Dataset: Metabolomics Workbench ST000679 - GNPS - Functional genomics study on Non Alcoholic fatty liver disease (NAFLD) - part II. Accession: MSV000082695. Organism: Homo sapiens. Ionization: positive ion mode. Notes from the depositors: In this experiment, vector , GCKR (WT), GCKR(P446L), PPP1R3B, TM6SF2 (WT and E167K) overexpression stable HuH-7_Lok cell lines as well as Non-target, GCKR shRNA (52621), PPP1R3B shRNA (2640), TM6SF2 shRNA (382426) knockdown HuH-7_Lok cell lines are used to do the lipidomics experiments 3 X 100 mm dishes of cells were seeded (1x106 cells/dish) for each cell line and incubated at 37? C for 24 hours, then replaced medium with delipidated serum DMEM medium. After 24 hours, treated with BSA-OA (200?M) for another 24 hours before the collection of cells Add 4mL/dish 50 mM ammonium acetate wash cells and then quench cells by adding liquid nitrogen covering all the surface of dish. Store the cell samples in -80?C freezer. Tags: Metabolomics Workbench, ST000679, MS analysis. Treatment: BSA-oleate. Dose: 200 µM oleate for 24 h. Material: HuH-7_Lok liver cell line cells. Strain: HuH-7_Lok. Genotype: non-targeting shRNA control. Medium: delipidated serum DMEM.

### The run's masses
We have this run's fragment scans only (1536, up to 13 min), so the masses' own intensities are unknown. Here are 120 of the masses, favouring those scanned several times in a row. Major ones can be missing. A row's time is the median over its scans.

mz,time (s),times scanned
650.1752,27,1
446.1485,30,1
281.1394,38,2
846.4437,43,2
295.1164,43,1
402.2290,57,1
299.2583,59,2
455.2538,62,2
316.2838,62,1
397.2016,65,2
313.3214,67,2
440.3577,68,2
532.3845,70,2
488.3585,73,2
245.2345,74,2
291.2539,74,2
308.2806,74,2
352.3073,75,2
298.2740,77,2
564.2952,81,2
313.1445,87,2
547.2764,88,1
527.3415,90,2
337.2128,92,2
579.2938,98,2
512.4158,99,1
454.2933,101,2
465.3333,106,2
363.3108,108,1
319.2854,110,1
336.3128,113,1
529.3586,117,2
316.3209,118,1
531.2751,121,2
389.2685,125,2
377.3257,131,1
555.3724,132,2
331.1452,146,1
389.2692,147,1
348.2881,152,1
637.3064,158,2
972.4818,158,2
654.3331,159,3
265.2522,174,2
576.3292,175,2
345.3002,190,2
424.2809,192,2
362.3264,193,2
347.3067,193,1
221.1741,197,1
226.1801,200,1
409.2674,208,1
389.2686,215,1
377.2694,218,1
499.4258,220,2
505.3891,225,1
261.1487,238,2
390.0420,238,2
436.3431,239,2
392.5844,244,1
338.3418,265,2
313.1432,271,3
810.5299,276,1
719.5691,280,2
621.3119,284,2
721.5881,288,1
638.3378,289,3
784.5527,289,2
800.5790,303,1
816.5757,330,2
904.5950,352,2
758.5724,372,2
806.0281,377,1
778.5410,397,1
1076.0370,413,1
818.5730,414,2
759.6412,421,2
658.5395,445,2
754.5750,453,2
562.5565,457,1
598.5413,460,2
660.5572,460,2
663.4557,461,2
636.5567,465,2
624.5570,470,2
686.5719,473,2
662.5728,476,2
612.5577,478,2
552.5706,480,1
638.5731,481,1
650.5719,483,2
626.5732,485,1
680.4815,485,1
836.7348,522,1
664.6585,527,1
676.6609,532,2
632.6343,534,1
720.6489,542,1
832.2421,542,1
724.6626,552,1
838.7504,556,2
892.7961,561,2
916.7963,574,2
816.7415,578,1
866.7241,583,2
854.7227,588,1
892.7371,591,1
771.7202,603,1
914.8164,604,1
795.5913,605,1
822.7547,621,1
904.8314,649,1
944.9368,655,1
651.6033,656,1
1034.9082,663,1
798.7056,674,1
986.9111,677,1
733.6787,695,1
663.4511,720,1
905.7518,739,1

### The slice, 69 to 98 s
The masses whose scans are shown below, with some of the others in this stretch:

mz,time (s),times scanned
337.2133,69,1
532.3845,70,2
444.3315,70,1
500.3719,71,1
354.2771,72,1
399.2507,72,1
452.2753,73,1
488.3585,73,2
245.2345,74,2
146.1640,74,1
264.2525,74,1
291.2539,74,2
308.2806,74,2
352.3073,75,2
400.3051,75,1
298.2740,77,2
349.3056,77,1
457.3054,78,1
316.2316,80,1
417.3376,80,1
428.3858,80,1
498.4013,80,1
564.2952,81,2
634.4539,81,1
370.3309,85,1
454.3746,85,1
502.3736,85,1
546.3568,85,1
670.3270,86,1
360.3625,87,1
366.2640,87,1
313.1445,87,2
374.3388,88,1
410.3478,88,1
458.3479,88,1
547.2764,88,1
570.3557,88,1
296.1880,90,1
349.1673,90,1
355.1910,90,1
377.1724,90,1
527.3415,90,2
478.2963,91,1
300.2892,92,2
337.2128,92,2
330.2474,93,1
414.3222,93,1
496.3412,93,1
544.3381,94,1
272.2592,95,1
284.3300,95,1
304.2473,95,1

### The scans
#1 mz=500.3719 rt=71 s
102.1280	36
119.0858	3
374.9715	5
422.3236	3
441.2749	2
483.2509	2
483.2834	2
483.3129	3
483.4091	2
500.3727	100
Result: By mass alone: 119.0858 C9H11+, 102.1280 C6H16N+.

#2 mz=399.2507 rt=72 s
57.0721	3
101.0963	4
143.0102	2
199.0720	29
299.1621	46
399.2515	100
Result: C18H39O7P, seen as [M+H]+. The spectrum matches Tri(butoxyethyl)phosphate, CCCCOCCOP(=O)(OCCOCCCC)OCCOCCCC (MSI level 2). Could also be CCCCOC(C)OP(=O)(OC(C)OCCCC)OC(C)OCCCC. Class: Organic phosphoric acids and derivatives.
Peak formulas, by exact mass:
  101.0963: C6H13O+
  143.0102: C2H8O5P+
  199.0720: C6H16O5P+
  299.1621: C12H28O6P+
  399.2515: precursor

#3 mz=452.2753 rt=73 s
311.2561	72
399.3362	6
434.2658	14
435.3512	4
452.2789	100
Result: Level 3: LPE 16:1 | C21H42NO7P | [M+H]+. The chain is known only by its carbons and double bonds.
Peak formulas, by exact mass:
  311.2561: C19H35O3+
  434.2658: C21H41NO6P+
  452.2789: precursor

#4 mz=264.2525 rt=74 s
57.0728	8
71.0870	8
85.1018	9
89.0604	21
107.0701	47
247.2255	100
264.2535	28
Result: C14H34NO3+; most likely C14H30O3 as [M+NH4]+. No structure assigned.
Peak formulas, by exact mass:
  85.1018: C6H13+
  107.0701: C4H11O3+
  247.2255: C14H31O3+
  264.2535: precursor
Candidates for C14H30O3 [M+NH4]+, with the chance of each:
  2-(2-decoxyethoxy)ethanol, CCCCCCCCCCOCCOCCO (0.42)
  2-[2-(8-methylnonoxy)ethoxy]ethanol, CC(C)CCCCCCCOCCOCCO (0.05)
  2-[2-(3-methylnonoxy)ethoxy]ethanol, CCCCCCC(C)CCOCCOCCO (0.04)
  2-[2-(7-methylnonoxy)ethoxy]ethanol, CCC(C)CCCCCCOCCOCCO (0.03)
  other (0.46)

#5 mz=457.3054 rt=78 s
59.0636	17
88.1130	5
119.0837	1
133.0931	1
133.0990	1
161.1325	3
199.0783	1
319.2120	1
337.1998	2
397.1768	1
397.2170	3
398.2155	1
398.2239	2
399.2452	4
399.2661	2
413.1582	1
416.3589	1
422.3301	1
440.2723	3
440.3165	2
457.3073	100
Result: By mass alone: 161.1325 C12H17+, 88.1130 C5H14N+.

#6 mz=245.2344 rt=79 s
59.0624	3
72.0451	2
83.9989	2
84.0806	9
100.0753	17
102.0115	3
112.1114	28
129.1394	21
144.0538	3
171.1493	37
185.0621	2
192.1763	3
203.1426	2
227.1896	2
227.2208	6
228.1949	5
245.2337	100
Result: Putatively N1-acetylspermine (C12H28N4O, [M+H]+): CC(O)=NCCCNCCCCNCCCN. (Organic acids and derivatives > Carboxylic acids and derivatives).
Peak formulas, by exact mass:
  72.0451: C3H6NO+
  84.0806: C5H10N+
  100.0753: C5H10NO+
  112.1114: C7H14N+
  129.1394: C7H17N2+
  171.1493: C9H19N2O+
  245.2337: precursor

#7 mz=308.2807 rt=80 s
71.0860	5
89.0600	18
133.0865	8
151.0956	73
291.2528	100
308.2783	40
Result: Best ion formula, uncertain: C16H38NO4+.
Peak formulas, by exact mass:
  71.0860: C5H11+
  151.0956: C6H15O4+
  291.2528: C16H35O4+
  308.2783: precursor
Candidates for C16H34O4 [M+NH4]+, with the chance of each:
  2-[2-(2-decoxyethoxy)ethoxy]ethanol, CCCCCCCCCCOCCOCCOCCO (0.20)
  2-[2-[2-(3-methylnonoxy)ethoxy]ethoxy]ethanol, CCCCCCC(C)CCOCCOCCOCCO (0.04)
  2-[2-[2-(8-methylnonoxy)ethoxy]ethoxy]ethanol, CC(C)CCCCCCCOCCOCCOCCO (0.04)
  2-[2-[2-(2-methylnonoxy)ethoxy]ethoxy]ethanol, CCCCCCCC(C)COCCOCCOCCO (0.03)
  other (0.69)

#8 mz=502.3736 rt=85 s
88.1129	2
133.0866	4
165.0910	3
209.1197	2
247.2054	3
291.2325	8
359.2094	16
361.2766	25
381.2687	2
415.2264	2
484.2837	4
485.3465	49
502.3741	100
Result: Tentatively CCCCCCCCCc1ccc(OCCOCCOCCOCCOCCOCCO)cc1 or a related isomer (C27H48O7, [M+NH4]+).

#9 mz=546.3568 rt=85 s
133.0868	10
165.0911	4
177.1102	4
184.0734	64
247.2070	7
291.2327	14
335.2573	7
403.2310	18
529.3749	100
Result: C28H53NO7P+; most likely C28H52NO7P as [M+H]+. No structure assigned.

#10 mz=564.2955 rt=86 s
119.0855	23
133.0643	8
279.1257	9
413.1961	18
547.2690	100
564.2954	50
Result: Best ion formula, uncertain: C33H42NO7+.
Peak formulas, by exact mass:
  119.0855: C9H11+
  133.0643: C9H9O+
  413.1961: C24H29O6+
  547.2690: C33H39O7+
  564.2954: precursor

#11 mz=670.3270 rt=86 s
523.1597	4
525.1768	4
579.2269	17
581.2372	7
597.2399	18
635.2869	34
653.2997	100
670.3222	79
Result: Precursor loses NH3 to 653.2997.

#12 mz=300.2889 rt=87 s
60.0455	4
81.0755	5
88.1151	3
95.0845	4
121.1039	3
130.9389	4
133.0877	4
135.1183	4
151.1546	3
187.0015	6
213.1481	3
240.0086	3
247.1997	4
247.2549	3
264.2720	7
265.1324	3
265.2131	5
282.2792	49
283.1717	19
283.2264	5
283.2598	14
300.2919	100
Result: C18H38NO2+; most likely C18H37NO2 as [M+H]+. No structure assigned.

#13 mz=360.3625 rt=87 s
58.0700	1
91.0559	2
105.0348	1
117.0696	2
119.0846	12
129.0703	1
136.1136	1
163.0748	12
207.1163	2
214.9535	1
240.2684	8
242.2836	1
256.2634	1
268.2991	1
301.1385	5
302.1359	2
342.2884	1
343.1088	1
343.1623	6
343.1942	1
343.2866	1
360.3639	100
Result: C25H46N+; most likely C25H46N as [M]+. No structure assigned.

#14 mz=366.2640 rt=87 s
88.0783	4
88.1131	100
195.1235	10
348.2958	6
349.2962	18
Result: By mass alone: 88.1131 C5H14N+. Ranked ion formulas (unconfirmed): C21H36NO4+ 0.37.

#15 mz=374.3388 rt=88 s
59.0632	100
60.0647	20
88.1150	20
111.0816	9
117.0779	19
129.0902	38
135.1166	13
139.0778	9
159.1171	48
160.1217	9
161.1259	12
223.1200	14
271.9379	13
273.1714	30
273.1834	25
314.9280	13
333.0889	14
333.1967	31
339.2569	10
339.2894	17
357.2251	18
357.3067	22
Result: By mass alone: 159.1171 C12H15+, 135.1166 C10H15+, 111.0816 C7H11O+.

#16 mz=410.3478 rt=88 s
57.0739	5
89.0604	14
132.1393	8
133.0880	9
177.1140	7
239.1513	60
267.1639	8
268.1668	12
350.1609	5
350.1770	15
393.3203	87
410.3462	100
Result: Precursor loses NH3 to 393.3203. By mass alone: 132.1393 C7H18NO+, 89.0604 C4H9O2+. Commonly read as 89.0604 (polyethylene glycol unit), though other structures fit.

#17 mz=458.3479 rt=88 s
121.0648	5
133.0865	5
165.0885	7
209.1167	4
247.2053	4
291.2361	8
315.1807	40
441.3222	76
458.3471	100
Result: C25H48NO6+; most likely C25H44O6 as [M+NH4]+. No structure assigned. Likely class: Benzene and substituted derivatives.
Peak formulas, by exact mass:
  121.0648: C8H9O+
  209.1167: C12H17O3+
  247.2053: C17H27O+
  315.1807: C16H27O6+
  441.3222: C25H45O6+
  458.3471: precursor
Candidates for C25H44O6 [M+NH4]+, with the chance of each:
  CCCCCCC(C)(C)c1ccc(OCCOCCOCCOCCOCCO)cc1 (0.50)
  CCCCCCCCCc1ccc(OCCOCCOCCOCCOCCO)cc1 (0.06)
  CCC(C)CCC(CC)c1ccc(OCCOCCOCCOCCOCCO)cc1 (0.04)
  CCCCCC(C)(CC)c1ccc(OCCOCCOCCOCCOCCO)cc1 (0.04)
  other (0.36)

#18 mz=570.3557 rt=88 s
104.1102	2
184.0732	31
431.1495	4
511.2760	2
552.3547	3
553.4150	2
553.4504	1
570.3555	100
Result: C30H53NO7P+; most likely C30H52NO7P as [M+H]+. No structure assigned. A better scan would help confirm this.
Peak formulas, by exact mass:
  184.0732: C5H15NO4P+
  570.3555: precursor

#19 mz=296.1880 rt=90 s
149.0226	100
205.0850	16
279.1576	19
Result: Tentatively Dibutyl phthalate, CCCCOC(=O)c1ccccc1C(=O)OCCCC or a related isomer (C16H22O4, [M+NH4]+). A better scan would help confirm this.
Peak formulas, by exact mass:
  149.0226: C8H5O3+
  279.1576: C16H23O4+

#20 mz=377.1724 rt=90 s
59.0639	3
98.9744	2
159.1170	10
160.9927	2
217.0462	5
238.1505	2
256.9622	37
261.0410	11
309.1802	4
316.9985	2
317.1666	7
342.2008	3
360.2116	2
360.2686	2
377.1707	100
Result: Best ion formula, uncertain: C22H26NaO4+. Another ion of the same compound would help confirm this.

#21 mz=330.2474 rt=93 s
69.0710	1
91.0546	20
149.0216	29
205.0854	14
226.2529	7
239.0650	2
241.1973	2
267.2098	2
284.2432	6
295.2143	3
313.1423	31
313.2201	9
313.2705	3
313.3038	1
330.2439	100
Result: C18H36NO2S+; most likely C18H35NO2S as [M+H]+. No structure assigned.

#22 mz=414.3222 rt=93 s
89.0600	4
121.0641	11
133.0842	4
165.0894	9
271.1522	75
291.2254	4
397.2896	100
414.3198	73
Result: Composition C23H44NO5+; not identified further. A better scan would help confirm this.

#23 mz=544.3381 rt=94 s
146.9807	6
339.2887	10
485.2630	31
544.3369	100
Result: C26H52NNaO7P+; most likely C26H52NO7P as [M+Na]+. No structure assigned. Likely class: Glycerophospholipids.
Peak formulas, by exact mass:
  485.2630: C23H43NaO7P+
  544.3369: precursor

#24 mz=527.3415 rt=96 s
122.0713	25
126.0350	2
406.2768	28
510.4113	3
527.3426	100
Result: C30H47N4O2S+; most likely C30H47N4O2S as [M]+. No structure assigned. Likely class: Diazines.
Peak formulas, by exact mass:
  122.0713: C6H8N3+
  527.3426: precursor
Candidates for C30H47N4O2S [M]+, with the chance of each:
  CCCCCC=CCC=CCCCCCCCC(=O)OCCc1sc[n+](Cc2cnc(C)nc2N)c1C (in silico) (0.13)
  CCCCCC=CCC=CCCCCCCCC(=O)Nc1nc(C)ncc1C[n+]1csc(CCO)c1C (in silico) (0.06)
  other (0.81)

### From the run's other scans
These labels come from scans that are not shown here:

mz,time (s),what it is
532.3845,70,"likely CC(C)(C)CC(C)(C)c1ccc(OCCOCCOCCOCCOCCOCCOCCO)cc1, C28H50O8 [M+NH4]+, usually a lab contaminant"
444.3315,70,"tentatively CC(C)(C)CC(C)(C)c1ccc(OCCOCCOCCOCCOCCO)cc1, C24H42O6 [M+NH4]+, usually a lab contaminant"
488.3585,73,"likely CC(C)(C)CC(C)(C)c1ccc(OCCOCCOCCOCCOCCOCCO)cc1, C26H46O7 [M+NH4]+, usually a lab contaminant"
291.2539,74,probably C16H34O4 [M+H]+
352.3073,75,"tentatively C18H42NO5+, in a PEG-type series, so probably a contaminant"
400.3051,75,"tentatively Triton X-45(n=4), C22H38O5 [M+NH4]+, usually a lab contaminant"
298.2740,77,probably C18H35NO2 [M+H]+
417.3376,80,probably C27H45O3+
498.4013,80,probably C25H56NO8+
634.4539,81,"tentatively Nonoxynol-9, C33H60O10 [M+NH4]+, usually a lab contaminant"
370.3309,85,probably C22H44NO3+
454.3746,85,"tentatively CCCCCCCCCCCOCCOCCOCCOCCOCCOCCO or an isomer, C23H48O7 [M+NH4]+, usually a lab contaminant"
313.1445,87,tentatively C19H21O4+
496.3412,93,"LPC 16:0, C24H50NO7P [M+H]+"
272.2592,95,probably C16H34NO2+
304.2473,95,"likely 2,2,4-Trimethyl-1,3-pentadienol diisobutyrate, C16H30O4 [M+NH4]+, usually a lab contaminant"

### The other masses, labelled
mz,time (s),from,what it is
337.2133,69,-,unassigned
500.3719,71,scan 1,unassigned
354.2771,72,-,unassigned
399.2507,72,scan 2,"putatively Tri(butoxyethyl)phosphate or an isomer, C18H39O7P [M+H]+, usually a lab contaminant"
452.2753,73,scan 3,"LPE 16:1, C21H42NO7P [M+H]+"
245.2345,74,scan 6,"putatively N1-acetylspermine, C12H28N4O [M+H]+"
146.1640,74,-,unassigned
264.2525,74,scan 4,"probably C14H30O3 [M+NH4]+, in a PEG-type series, so probably a contaminant"
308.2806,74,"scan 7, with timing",probably [M+NH4]+ of the molecule that gives 291.2539 (C16H34O4)
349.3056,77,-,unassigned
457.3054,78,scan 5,unassigned
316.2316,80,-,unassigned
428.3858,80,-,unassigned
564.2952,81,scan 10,tentatively C33H42NO7+
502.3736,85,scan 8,"tentatively CCCCCCCCCc1ccc(OCCOCCOCCOCCOCCOCCO)cc1 or an isomer, C27H48O7 [M+NH4]+, usually a lab contaminant"
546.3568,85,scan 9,probably C28H52NO7P [M+H]+
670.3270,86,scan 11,unassigned
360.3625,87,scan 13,probably C25H46N [M]+
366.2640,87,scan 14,unassigned
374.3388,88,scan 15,unassigned
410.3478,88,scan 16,unassigned
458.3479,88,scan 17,"probably C25H44O6 [M+NH4]+, in a PEG-type series, so probably a contaminant"
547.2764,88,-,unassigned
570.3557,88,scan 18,probably C30H52NO7P [M+H]+
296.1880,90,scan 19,"tentatively Dibutyl phthalate or an isomer, C16H22O4 [M+NH4]+, usually a lab contaminant"
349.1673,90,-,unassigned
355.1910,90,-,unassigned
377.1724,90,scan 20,tentatively C22H26NaO4+
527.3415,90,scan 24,probably C30H47N4O2S [M]+
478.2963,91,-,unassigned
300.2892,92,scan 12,probably C18H37NO2 [M+H]+
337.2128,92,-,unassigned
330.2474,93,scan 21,probably C18H35NO2S [M+H]+
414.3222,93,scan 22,"probably C23H44NO5+, in a PEG-type series, so probably a contaminant"
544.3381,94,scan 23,probably C26H52NO7P [M+Na]+
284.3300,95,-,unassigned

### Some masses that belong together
- At 74 s, 2 masses probably come from one molecule, C16H34O4: 291.2539 [M+H]+ and 308.2806 [M+NH4]+.